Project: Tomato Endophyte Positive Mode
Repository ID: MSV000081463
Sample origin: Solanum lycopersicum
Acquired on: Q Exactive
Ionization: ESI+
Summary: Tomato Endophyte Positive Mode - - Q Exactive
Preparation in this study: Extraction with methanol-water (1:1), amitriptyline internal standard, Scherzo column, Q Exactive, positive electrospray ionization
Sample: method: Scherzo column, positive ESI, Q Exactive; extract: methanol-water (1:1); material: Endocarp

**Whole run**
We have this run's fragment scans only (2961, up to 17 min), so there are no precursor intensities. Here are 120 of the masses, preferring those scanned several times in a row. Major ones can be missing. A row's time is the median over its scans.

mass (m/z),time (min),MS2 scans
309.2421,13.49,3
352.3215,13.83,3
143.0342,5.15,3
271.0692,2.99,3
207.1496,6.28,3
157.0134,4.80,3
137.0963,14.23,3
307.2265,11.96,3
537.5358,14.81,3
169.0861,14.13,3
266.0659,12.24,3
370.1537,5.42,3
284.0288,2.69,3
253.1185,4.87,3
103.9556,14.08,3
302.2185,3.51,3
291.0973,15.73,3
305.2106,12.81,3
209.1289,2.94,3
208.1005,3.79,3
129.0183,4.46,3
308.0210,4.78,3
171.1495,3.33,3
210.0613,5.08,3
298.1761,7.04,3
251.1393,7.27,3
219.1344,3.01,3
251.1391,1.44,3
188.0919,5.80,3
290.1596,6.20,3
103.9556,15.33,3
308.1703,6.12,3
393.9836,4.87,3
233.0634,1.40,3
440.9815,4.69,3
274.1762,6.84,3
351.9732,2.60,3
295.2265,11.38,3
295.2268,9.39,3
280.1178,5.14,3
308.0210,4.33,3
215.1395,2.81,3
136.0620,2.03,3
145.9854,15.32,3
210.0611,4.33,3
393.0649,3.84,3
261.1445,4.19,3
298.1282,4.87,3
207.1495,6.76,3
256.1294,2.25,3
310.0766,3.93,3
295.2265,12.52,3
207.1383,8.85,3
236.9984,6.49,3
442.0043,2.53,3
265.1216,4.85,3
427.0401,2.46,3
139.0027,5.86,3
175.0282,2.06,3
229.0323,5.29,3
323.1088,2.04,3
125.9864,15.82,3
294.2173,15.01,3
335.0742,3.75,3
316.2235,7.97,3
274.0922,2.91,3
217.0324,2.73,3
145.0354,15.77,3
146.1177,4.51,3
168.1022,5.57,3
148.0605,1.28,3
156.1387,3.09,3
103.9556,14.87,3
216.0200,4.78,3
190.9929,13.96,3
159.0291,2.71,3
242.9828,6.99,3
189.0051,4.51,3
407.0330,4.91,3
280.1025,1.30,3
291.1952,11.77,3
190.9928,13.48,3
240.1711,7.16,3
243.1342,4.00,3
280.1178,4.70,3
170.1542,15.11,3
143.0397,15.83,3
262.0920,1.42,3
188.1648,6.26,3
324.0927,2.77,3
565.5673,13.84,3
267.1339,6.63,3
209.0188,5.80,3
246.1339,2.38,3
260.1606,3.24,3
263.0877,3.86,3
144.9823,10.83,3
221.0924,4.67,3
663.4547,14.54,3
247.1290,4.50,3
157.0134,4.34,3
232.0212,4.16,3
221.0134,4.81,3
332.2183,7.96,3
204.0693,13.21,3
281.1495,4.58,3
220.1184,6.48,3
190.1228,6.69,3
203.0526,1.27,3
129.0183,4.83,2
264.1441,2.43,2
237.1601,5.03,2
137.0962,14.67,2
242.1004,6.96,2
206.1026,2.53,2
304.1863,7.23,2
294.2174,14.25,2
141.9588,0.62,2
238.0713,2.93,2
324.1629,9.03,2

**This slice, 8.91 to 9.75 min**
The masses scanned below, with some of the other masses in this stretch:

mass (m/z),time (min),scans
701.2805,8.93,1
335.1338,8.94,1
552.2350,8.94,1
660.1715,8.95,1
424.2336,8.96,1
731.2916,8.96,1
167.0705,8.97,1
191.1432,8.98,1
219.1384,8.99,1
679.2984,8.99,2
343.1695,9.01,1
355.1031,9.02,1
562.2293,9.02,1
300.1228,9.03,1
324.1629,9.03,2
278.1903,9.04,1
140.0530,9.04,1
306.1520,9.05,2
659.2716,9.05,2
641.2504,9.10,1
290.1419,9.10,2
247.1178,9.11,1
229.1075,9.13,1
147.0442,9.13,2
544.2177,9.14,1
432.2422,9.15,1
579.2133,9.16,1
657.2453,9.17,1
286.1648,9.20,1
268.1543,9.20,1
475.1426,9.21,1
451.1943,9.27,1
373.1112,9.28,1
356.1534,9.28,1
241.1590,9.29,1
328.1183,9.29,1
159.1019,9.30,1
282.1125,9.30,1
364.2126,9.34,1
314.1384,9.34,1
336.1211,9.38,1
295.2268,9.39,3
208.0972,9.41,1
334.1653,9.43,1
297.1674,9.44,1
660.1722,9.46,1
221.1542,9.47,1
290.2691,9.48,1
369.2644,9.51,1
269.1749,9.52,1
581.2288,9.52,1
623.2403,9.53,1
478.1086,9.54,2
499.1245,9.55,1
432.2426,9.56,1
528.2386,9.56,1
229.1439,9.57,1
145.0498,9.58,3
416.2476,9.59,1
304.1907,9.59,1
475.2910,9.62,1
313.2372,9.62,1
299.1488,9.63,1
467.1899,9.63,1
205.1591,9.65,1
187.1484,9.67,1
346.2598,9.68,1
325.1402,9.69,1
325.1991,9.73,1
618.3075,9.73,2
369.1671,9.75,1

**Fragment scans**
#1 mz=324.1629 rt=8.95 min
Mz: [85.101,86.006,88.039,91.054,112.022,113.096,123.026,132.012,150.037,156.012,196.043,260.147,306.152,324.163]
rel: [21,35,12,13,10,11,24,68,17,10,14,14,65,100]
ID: Ion C17H26NO3S+, likely [M+H]+ of C17H25NO3S; structure open. Confidence 0.77.
Fragment ions:
85.101 C6H13+
86.006 C3H4NS+
88.039 C3H6NO2+
91.054 C7H7+
112.022 C5H6NS+
113.096 C7H13O+
123.026 C7H7S+
132.012 C4H6NO2S+ loss of C13H20O
150.037 C8H8NS+ loss of C9H18O3
156.012 C6H6NO2S+ loss of C11H20O
196.043 C9H10NO2S+ loss of C8H16O
260.147 C16H22NS+ loss of CH2O2 + H2O
306.152 C17H24NO2S+ loss of H2O
324.163 C17H26NO3S+ (precursor)
Candidates for C17H25NO3S [M+H]+, with the chance of each:
CCCCCCC(=O)C=CC=CC=CC1NC(C(=O)O)CS1 (in silico), p=0.14
something else, p=0.86

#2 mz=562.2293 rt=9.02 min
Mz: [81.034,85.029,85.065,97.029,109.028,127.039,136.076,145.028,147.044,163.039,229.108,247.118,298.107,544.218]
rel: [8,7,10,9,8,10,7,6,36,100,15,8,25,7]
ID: Best ion formula, uncertain: C28H36NO11+. Confidence 0.86.
Fragment ions:
81.034 C5H5O+
85.029 C4H5O2+
85.065 C5H9O+
97.029 C5H5O2+
109.028 C6H5O2+
127.039 C6H7O3+
145.028 C9H5O2+
147.044 C9H7O2+
163.039 C9H7O3+
229.108 C11H17O5+
247.118 C11H19O6+
298.107 C17H16NO4+
544.218 C28H34NO10+ loss of H2O

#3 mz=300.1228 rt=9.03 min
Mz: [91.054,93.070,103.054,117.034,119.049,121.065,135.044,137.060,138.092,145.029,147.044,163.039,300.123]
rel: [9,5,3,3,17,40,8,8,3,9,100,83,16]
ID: The ion is C17H18NO4+. Confidence 1.00. Class: Cinnamic acids and derivatives.
Fragment ions:
91.054 C7H7+
93.070 C7H9+
119.049 C8H7O+ loss of C9H11NO3
121.065 C8H9O+ loss of C9H9NO3
135.044 C8H7O2+ loss of C9H11NO2
137.060 C8H9O2+ loss of C9H9NO2
145.029 C9H5O2+ loss of C8H13NO2
147.044 C9H7O2+ loss of C8H11NO2
163.039 C9H7O3+ loss of C8H11NO
300.123 C17H18NO4+ (precursor)

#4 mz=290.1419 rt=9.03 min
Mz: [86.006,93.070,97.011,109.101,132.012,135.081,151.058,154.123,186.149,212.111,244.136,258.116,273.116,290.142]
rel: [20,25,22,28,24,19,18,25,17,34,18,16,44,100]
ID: Ion C13H24NO4S+, likely [M+H]+ of C13H23NO4S; structure open. Confidence 0.97. Class: Carboxylic acids and derivatives.
Fragment ions:
86.006 C3H4NS+
93.070 C7H9+ loss of C6H15NO4S
97.011 C5H5S+ loss of C8H19NO4
109.101 C8H13+ loss of C5H11NO4S
132.012 C4H6NO2S+ loss of C9H18O2
135.081 C9H11O+
151.058 C9H11S+
154.123 C9H16NO+ loss of C4H8O3S
186.149 C10H20NO2+ loss of C3H4O2S
212.111 C11H18NOS+ loss of C2H6O3
244.136 C12H22NO2S+ loss of CH2O2
258.116 C12H20NO3S+ loss of CH4O
273.116 C13H21O4S+ loss of NH3
290.142 C13H24NO4S+ (precursor)
Candidates for C13H23NO4S [M+H]+, with the chance of each:
COC(=O)CCCCCCCC1NC(C(=O)O)CS1 (in silico), p=0.19
something else, p=0.81

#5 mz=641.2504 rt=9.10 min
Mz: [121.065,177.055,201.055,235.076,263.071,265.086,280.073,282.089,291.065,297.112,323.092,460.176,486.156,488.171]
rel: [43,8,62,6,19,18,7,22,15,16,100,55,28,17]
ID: Ion C36H37N2O9+, likely [M+H]+ of C36H36N2O9; structure open. Confidence 0.99.
Fragment ions:
121.065 C8H9O+
177.055 C10H9O3+
201.055 C12H9O3+
235.076 C16H11O2+
263.071 C17H11O3+
265.086 C17H13O3+
282.089 C17H14O4+•
291.065 C18H11O4+
297.112 C18H17O4+
323.092 C19H15O5+
460.176 C27H26NO6+ loss of C9H11NO3
486.156 C28H24NO7+ loss of C8H13NO2
488.171 C28H26NO7+ loss of C8H11NO2

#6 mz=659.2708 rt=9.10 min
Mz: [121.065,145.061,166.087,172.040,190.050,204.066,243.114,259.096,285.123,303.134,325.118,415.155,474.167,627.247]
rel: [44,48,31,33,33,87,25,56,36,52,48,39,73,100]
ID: Ion C35H39N4O9+, likely [M+H]+ of C35H38N4O9; structure open. Confidence 0.95. Class: Tetrapyrroles and derivatives.
Fragment ions:
121.065 C8H9O+
145.061 C5H9N2O3+
166.087 C9H12NO2+
172.040 C10H6NO2+
190.050 C10H8NO3+
204.066 C11H10NO3+
243.114 C14H15N2O2+
259.096 C15H15O4+
285.123 C16H17N2O3+
303.134 C16H19N2O4+
325.118 C18H17N2O4+
415.155 C26H23O5+
474.167 C26H24N3O6+ loss of C9H15NO3
627.247 C34H35N4O8+ loss of CH4O
Candidates for C35H38N4O9 [M+H]+, with the chance of each:
COC(=O)C1C(=O)c2c([nH]c(Cc3[nH]c(C=O)c(C)c3CCO)c2C)C1c1[nH]c(C=C2NC(=O)C(C3CO3)=C2C)c(C)c1CCC(=O)O (in silico), p=0.14
something else, p=0.86

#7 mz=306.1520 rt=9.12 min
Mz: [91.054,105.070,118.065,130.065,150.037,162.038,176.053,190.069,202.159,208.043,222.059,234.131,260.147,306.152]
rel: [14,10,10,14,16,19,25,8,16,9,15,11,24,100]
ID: Elutes with scan 1, and together they fit one molecule, C17H25NO3S, as [M+H]+ there and [M+H-H2O]+ here. That would make the ion C17H24NO2S+.
Fragment ions:
91.054 C7H7+
105.070 C8H9+
118.065 C8H8N+ loss of C9H16O2S
130.065 C9H8N+ loss of C8H16O2S
150.037 C8H8NS+ loss of C9H16O2
162.038 C9H8NS+ loss of C8H16O2
176.053 C10H10NS+ loss of C7H14O2
190.069 C11H12NS+ loss of C6H12O2
202.159 C14H20N+ loss of C3H4O2S
208.043 C10H10NO2S+ loss of C7H14
222.059 C11H12NO2S+ loss of C6H12
234.131 C14H20NS+ loss of C3H4O2
260.147 C16H22NS+ loss of CH2O2
306.152 C17H24NO2S+ (precursor)

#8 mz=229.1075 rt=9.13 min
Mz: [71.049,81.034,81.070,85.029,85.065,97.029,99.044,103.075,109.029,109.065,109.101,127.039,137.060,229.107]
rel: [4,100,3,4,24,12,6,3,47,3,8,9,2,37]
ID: The ion is C11H17O5+. Confidence 1.00.
Fragment ions:
81.034 C5H5O+ loss of C6H12O4
85.065 C5H9O+ loss of C6H8O4
97.029 C5H5O2+ loss of C6H12O3
99.044 C5H7O2+ loss of C6H10O3
109.029 C6H5O2+ loss of C5H12O3
109.101 C8H13+ loss of C3H4O5
127.039 C6H7O3+ loss of C5H10O2
229.107 C11H17O5+ (precursor)

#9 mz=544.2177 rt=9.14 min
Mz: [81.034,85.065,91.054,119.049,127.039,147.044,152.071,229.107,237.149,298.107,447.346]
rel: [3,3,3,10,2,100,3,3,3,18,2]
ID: Best ion formula, uncertain: C28H34NO10+. Confidence 0.86.
Fragment ions:
119.049 C8H7O+
147.044 C9H7O2+
298.107 C17H16NO4+

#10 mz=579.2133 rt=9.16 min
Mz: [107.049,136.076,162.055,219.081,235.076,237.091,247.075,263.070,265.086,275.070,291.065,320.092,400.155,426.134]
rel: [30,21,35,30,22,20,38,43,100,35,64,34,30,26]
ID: Formula candidates: C34H31N2O7+ 0.61. If right, neutral C34H30N2O7, [M+H]+. Assuming C34H31N2O7+: assigned ions: 426.134 C26H20NO5+, 400.155 C25H22NO4+, 320.092 C19H14NO4+, 291.065 C18H11O4+, 275.070 C18H11O3+, 265.086 C17H13O3+, 263.070 C17H11O3+, 247.075 C17H11O2+, 237.091 C16H13O2+, 235.076 C16H11O2+, 219.081 C16H11O+, 162.055 C9H8NO2+, 136.076 C8H10NO+, 107.049 C7H7O+.

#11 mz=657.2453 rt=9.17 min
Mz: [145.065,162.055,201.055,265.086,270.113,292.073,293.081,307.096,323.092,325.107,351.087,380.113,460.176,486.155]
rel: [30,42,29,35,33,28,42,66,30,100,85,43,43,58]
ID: Ion C36H37N2O10+, likely [M+H]+ of C36H36N2O10; structure open. Confidence 0.99.
Fragment ions:
145.065 C10H9O+
162.055 C9H8NO2+
201.055 C12H9O3+
265.086 C17H13O3+
270.113 C16H16NO3+
292.073 C18H12O4+•
293.081 C18H13O4+
307.096 C19H15O4+
323.092 C19H15O5+
325.107 C19H17O5+
351.087 C20H15O6+
380.113 C21H18NO6+
460.176 C27H26NO6+ loss of C9H11NO4
486.155 C28H24NO7+ loss of C8H13NO3
Candidates for C36H36N2O10 [M+H]+, with the chance of each:
COc1cc(C2Oc3c(OC)cc(C=CC(=O)NCC(O)c4ccc(O)cc4)cc3C2C(=O)NCC(O)c2ccc(O)cc2)ccc1O (in silico), p=0.17
something else, p=0.83

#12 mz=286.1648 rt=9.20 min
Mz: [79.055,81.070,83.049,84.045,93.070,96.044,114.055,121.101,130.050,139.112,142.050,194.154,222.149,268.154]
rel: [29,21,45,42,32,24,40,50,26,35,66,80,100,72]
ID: Ion C14H24NO5+, likely [M+H]+ of C14H23NO5; structure open. Confidence 0.83. Class: Carboxylic acids and derivatives.
Fragment ions:
79.055 C6H7+
81.070 C6H9+
83.049 C5H7O+
84.045 C4H6NO+
93.070 C7H9+ loss of C7H15NO5
96.044 C5H6NO+ loss of C9H18O4
114.055 C5H8NO2+ loss of C9H16O3
121.101 C9H13+ loss of C5H11NO5
130.050 C5H8NO3+ loss of C9H16O2
139.112 C9H15O+ loss of C5H9NO4
142.050 C6H8NO3+ loss of C8H16O2
194.154 C12H20NO+ loss of C2H4O4
222.149 C13H20NO2+ loss of CH2O2 + H2O
268.154 C14H22NO4+ loss of H2O

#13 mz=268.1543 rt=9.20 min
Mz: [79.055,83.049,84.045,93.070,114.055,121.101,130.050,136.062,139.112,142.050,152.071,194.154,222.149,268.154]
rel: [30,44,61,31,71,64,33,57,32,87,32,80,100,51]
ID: Appears at about the same time as scan 12, and together they fit one molecule, C14H23NO5, as [M+H]+ there and [M+H-H2O]+ here. So this ion is probably C14H22NO4+.
Fragment ions:
79.055 C6H7+ loss of C8H15NO4
83.049 C5H7O+ loss of C9H15NO3
84.045 C4H6NO+ loss of C10H16O3
93.070 C7H9+ loss of C7H13NO4
114.055 C5H8NO2+ loss of C9H14O2
121.101 C9H13+ loss of C5H9NO4
130.050 C5H8NO3+ loss of C9H14O
139.112 C9H15O+ loss of C5H7NO3
142.050 C6H8NO3+ loss of C8H14O
152.071 C8H10NO2+ loss of C6H12O2
194.154 C12H20NO+ loss of C2H2O3
222.149 C13H20NO2+ loss of CH2O2
268.154 C14H22NO4+ (precursor)

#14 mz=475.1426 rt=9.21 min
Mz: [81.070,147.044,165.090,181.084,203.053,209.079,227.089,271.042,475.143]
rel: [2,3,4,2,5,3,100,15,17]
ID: Ion C18H28NaO13+, likely [M+Na]+ of C18H28O13; structure open. Confidence 0.97.
Fragment ions:
165.090 C8H14NaO2+
203.053 C6H12NaO6+
227.089 C9H16NaO5+
271.042 C9H12NaO8+
475.143 C18H28NaO13+ (precursor)

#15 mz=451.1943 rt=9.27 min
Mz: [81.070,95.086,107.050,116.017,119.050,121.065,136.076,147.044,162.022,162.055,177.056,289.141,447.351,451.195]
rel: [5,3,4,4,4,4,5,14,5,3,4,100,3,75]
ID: Best ion formula, uncertain: C21H32NaO9+. Possibly formed in the source. Confidence 0.60.
Fragment ions:
81.070 C6H9+
107.050 C7H7O+
119.050 C8H7O+
121.065 C8H9O+
147.044 C9H7O2+
177.056 C10H9O3+
289.141 C15H22NaO4+ loss of C6H10O5
451.195 C21H32NaO9+ (precursor)

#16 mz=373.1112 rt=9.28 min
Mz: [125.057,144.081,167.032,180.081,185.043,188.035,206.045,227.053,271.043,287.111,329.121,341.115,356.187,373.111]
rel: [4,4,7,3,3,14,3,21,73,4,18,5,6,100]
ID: Ion C14H22NaO10+, likely [M+Na]+ of C14H22O10; structure open. Confidence 0.98.
Fragment ions:
125.057 C5H10NaO2+
167.032 C6H8NaO4+
185.043 C6H10NaO5+ loss of C8H12O5
227.053 C8H12NaO6+ loss of C6H10O4
271.043 C9H12NaO8+ loss of C5H10O2
287.111 C11H20NaO7+ loss of C3H2O3
329.121 C13H22NaO8+ loss of CO2
373.111 C14H22NaO10+ (precursor)
Candidates for C14H22O10 [M+Na]+, with the chance of each:
CC(C)CC(=O)OC1OC(COC(=O)CC(=O)O)C(O)C(O)C1O (in silico), p=0.14
CCC(C)C(=O)OC1OC(COC(=O)CC(=O)O)C(O)C(O)C1O (in silico), p=0.03
something else, p=0.83

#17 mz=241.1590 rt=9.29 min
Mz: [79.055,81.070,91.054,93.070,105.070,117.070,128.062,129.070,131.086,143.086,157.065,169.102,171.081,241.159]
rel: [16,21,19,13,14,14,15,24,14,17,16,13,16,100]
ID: The ion is C17H21O+. Confidence 1.00.
Fragment ions:
79.055 C6H7+ loss of C11H14O
81.070 C6H9+ loss of C11H12O
91.054 C7H7+ loss of C10H14O
93.070 C7H9+ loss of C10H12O
105.070 C8H9+ loss of C9H12O
117.070 C9H9+ loss of C8H12O
128.062 C10H8+•
129.070 C10H9+ loss of C7H12O
131.086 C10H11+ loss of C7H10O
143.086 C11H11+ loss of C6H10O
157.065 C11H9O+ loss of C6H12
169.102 C13H13+ loss of C4H8O
171.081 C12H11O+ loss of C5H10
241.159 C17H21O+ (precursor)

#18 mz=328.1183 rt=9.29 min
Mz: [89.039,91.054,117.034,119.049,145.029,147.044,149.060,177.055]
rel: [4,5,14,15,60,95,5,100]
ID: The ion is C18H18NO5+. Confidence 1.00.
Fragment ions:
89.039 C7H5+
91.054 C7H7+
117.034 C8H5O+
119.049 C8H7O+
145.029 C9H5O2+ loss of C9H13NO3
147.044 C9H7O2+ loss of C9H11NO3
149.060 C9H9O2+ loss of C9H9NO3
177.055 C10H9O3+ loss of C8H9NO2

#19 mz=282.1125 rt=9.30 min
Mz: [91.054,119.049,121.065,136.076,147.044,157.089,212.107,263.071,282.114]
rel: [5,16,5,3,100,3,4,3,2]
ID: The ion is C17H16NO3+. Confidence 0.97.
Fragment ions:
91.054 C7H7+ loss of C10H9NO3
119.049 C8H7O+ loss of C9H9NO2
121.065 C8H9O+ loss of C9H7NO2
147.044 C9H7O2+ loss of C8H9NO
212.107 C14H14NO+ loss of C3H2O2
282.114 C17H16NO3+ (precursor)

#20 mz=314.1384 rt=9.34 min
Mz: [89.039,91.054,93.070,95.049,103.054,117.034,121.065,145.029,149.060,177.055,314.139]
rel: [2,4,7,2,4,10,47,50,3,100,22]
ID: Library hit: feruloyltyramine; C18H19NO4; [M+H]+; COc1cc(C=CC(=O)NCCc2ccc(O)cc2)ccc1O.
Fragment ions:
91.054 C7H7+ benzyl/tropylium
93.070 C7H9+
103.054 C8H7+
117.034 C8H5O+ loss of C10H15NO3
121.065 C8H9O+ (*CCc1ccc(O)cc1)
145.029 C9H5O2+ loss of C9H15NO2
149.060 C9H9O2+ (*C=Cc1ccc(O)c(OC)c1)
177.055 C10H9O3+ feruloyl acylium
314.139 C18H20NO4+ (precursor)

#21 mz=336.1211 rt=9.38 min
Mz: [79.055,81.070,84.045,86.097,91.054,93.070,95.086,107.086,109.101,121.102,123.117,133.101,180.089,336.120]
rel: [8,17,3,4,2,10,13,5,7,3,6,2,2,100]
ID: Comes out with scan 20, and the two masses fit one molecule, C18H19NO4, as [M+H]+ there and [M+Na]+ here. [M+Na]+ of C18H19NO4, probably feruloyltyramine, COc1cc(C=CC(=O)NCCc2ccc(O)cc2)ccc1O. Another ion of the same compound would help confirm this. Confidence 0.85.
Fragment ions:
79.055 C6H7+
81.070 C6H9+
84.045 C4H6NO+
86.097 C5H12N+
91.054 C7H7+ benzyl/tropylium
93.070 C7H9+
95.086 C7H11+
107.086 C8H11+
109.101 C8H13+
121.102 C9H13+
123.117 C9H15+
133.101 C10H13+
336.120 C18H19NNaO4+ (precursor)

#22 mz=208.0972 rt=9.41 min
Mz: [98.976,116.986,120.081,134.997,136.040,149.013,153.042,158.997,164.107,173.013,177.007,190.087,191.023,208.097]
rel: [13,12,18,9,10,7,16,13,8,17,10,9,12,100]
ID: Best ion formula, uncertain: C11H14NO3+. Confidence 0.69.
Fragment ions:
120.081 C8H10N+ loss of C3H4O3
136.040 C7H6NO2+ loss of C4H8O
153.042 C7H7NO3+•
164.107 C10H14NO+ loss of CO2
190.087 C11H12NO2+ loss of H2O
208.097 C11H14NO3+ (precursor)

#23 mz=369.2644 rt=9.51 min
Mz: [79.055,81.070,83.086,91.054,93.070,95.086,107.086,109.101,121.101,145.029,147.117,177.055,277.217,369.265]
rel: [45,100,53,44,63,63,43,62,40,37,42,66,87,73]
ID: Best ion formula, uncertain: C21H37O5+. Confidence 0.80.
Fragment ions:
79.055 C6H7+
81.070 C6H9+
83.086 C6H11+
91.054 C7H7+
93.070 C7H9+
95.086 C7H11+
107.086 C8H11+
109.101 C8H13+
121.101 C9H13+
145.029 C9H5O2+
147.117 C11H15+
177.055 C10H9O3+
277.217 C18H29O2+ loss of C3H8O3
369.265 C21H37O5+ (precursor)

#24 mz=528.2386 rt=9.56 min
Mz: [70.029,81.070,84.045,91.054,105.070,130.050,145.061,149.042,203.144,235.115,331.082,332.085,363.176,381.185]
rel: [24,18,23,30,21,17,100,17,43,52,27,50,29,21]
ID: By mass alone: 145.061 C5H9N2O3+, 130.050 C5H8NO3+, 105.070 C8H9+, 91.054 C7H7+, 84.045 C4H6NO+, 81.070 C6H9+, 70.029 C3H4NO+. Commonly read as 91.054 (benzyl or tropylium), 84.045 (glutamate or glutamine fragment), though other structures fit.

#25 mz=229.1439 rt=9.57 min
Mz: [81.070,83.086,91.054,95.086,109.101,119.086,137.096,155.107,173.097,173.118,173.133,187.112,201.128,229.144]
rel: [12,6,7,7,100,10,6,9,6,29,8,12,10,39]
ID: Ion C12H21O4+, likely [M+H]+ of C12H20O4; structure open. Confidence 0.85.
Fragment ions:
81.070 C6H9+ loss of C6H12O4
83.086 C6H11+ loss of C6H10O4
91.054 C7H7+
95.086 C7H11+ loss of C5H10O4
109.101 C8H13+ loss of C4H8O4
119.086 C9H11+
137.096 C9H13O+ loss of C3H8O3
155.107 C9H15O2+ loss of C3H6O2
173.118 C9H17O3+ loss of C3H4O
229.144 C12H21O4+ (precursor)

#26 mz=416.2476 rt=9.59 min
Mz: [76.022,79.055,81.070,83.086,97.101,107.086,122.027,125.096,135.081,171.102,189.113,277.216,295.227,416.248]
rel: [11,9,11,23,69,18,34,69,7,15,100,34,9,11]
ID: Ion C21H38NO5S+, likely [M+H]+ of C21H37NO5S; structure open. Confidence 0.71.
Fragment ions:
76.022 C2H6NS+
79.055 C6H7+
81.070 C6H9+
83.086 C6H11+
97.101 C7H13+
107.086 C8H11+
122.027 C3H8NO2S+
125.096 C8H13O+
135.081 C9H11O+
171.102 C9H15O3+
189.113 C9H17O4+
277.216 C18H29O2+ loss of C3H9NO3S
295.227 C18H31O3+ loss of C3H7NO2S
416.248 C21H38NO5S+ (precursor)
Candidates for C21H37NO5S [M+H]+, with the chance of each:
CCCCCC=CC(CC(=O)CCCCCCCC(=O)O)SCC(N)C(=O)O (in silico), p=0.15
something else, p=0.85

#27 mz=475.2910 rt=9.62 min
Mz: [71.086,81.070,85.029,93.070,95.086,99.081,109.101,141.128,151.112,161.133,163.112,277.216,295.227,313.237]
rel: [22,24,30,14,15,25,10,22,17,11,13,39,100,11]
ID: Best ion formula, uncertain: C24H43O9+. Confidence 0.76.
Fragment ions:
71.086 C5H11+
81.070 C6H9+
85.029 C4H5O2+
93.070 C7H9+
95.086 C7H11+
99.081 C6H11O+
109.101 C8H13+
141.128 C9H17O+
151.112 C10H15O+
161.133 C12H17+
163.112 C11H15O+
277.216 C18H29O2+ loss of C6H14O7
295.227 C18H31O3+ loss of C6H12O6
313.237 C18H33O4+ loss of C6H10O5

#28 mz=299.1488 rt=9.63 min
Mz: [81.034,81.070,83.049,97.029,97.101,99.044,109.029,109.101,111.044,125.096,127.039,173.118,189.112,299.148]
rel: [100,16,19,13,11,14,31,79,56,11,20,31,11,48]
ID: Ion C15H23O6+, likely [M+H]+ of C15H22O6; structure open. This scan alone may not settle the call. Confidence 0.70.
Fragment ions:
81.034 C5H5O+
81.070 C6H9+
83.049 C5H7O+
97.029 C5H5O2+
97.101 C7H13+
99.044 C5H7O2+
109.029 C6H5O2+ loss of C9H18O4
109.101 C8H13+ loss of C7H10O6
111.044 C6H7O2+ loss of C9H16O4
125.096 C8H13O+ loss of C7H10O5
127.039 C6H7O3+ loss of C9H16O3
173.118 C9H17O3+ loss of C6H6O3
189.112 C9H17O4+ loss of C6H6O2
299.148 C15H23O6+ (precursor)

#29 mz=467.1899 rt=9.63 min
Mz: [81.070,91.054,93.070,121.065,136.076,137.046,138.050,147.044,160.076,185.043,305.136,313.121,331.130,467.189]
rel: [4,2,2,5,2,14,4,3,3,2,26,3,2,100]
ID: Best ion formula, uncertain: C21H32NaO10+. Confidence 0.80.
Fragment ions:
81.070 C6H9+
91.054 C7H7+
93.070 C7H9+
121.065 C8H9O+
147.044 C9H7O2+
185.043 C6H10NaO5+
305.136 C15H22NaO5+ loss of C6H10O5
467.189 C21H32NaO10+ (precursor)

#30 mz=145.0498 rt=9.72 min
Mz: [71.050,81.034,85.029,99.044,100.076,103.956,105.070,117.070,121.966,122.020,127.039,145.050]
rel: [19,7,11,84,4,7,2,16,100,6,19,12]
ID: The ion is C6H9O4+. Confidence 1.00.
Fragment ions:
71.050 C4H7O+ loss of C2H2O3
81.034 C5H5O+ loss of CH2O2 + H2O
85.029 C4H5O2+ loss of C2H4O2
99.044 C5H7O2+ loss of CH2O2
127.039 C6H7O3+ loss of H2O
145.050 C6H9O4+ (precursor)

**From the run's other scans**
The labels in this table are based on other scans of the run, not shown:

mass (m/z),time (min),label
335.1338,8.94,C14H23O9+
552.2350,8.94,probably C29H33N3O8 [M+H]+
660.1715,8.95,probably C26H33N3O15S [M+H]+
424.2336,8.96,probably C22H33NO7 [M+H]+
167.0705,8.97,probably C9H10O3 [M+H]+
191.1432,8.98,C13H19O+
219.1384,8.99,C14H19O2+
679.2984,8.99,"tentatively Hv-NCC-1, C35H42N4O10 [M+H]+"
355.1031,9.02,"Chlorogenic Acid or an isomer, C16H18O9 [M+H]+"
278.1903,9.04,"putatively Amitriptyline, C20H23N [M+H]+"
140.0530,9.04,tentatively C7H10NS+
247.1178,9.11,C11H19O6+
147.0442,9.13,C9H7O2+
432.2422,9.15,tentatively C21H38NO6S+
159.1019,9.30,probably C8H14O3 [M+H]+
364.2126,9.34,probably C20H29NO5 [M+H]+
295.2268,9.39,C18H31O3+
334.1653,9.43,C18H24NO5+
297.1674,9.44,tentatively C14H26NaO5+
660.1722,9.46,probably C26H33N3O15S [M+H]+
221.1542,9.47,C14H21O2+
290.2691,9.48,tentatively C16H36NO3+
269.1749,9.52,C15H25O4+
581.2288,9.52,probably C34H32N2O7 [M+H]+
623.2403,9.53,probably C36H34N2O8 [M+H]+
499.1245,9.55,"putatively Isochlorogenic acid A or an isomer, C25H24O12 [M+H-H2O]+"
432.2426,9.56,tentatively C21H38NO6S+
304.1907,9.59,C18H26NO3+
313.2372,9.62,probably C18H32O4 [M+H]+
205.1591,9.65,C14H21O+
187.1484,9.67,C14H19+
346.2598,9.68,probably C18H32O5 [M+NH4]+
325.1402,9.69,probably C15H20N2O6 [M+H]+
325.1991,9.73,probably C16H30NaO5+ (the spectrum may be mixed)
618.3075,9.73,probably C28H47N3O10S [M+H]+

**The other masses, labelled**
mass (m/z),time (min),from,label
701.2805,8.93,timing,probably [M+Na]+ of the molecule that gives 679.2984 (tentatively Hv-NCC-1)
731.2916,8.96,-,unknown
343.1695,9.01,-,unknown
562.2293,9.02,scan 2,tentatively C28H36NO11+
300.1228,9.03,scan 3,C17H18NO4+
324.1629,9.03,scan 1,probably C17H25NO3S [M+H]+
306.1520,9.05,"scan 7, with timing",probably [M+H-H2O]+ of the molecule that gives 324.1629 (C17H25NO3S)
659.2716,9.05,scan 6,probably C35H38N4O9 [M+H]+
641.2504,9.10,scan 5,probably C36H36N2O9 [M+H]+
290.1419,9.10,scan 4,probably C13H23NO4S [M+H]+
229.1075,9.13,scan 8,C11H17O5+
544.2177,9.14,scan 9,tentatively C28H34NO10+
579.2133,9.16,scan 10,unknown
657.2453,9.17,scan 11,probably C36H36N2O10 [M+H]+
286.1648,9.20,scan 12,probably C14H23NO5 [M+H]+
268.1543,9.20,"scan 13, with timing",probably [M+H-H2O]+ of the molecule that gives 286.1648 (C14H23NO5)
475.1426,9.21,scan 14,probably C18H28O13 [M+Na]+
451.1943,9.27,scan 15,tentatively C21H32NaO9+
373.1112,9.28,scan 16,probably C14H22O10 [M+Na]+
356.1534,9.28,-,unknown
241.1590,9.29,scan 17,C17H21O+
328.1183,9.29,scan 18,C18H18NO5+
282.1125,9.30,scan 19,C17H16NO3+
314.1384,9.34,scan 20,"putatively feruloyltyramine, C18H19NO4 [M+H]+"
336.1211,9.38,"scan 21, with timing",probably [M+Na]+ of the molecule that gives 314.1384 (putatively feruloyltyramine)
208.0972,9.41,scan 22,tentatively C11H14NO3+
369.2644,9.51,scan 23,tentatively C21H37O5+
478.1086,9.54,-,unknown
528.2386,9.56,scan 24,unknown
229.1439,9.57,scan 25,probably C12H20O4 [M+H]+
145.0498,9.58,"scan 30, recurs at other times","C6H9O4+ (perhaps background, or a peak's tail)"
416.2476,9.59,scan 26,probably C21H37NO5S [M+H]+
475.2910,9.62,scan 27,tentatively C24H43O9+
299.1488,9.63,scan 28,probably C15H22O6 [M+H]+
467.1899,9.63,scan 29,tentatively C21H32NaO10+
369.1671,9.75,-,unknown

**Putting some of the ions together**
- At 8.99 min, 2 masses probably come from one molecule, tentatively Hv-NCC-1 (C35H42N4O10): 679.2984 [M+H]+ and 701.2805 [M+Na]+.
- At 9.03 min, 2 masses probably come from one molecule, C17H25NO3S: 324.1629 [M+H]+ and 306.1520 [M+H-H2O]+.
- At 9.20 min, 2 masses probably come from one molecule, C14H23NO5: 286.1648 [M+H]+ and 268.1543 [M+H-H2O]+.
- At 9.34 min, 2 masses probably come from one molecule, putatively feruloyltyramine (C18H19NO4): 314.1384 [M+H]+ and 336.1211 [M+Na]+.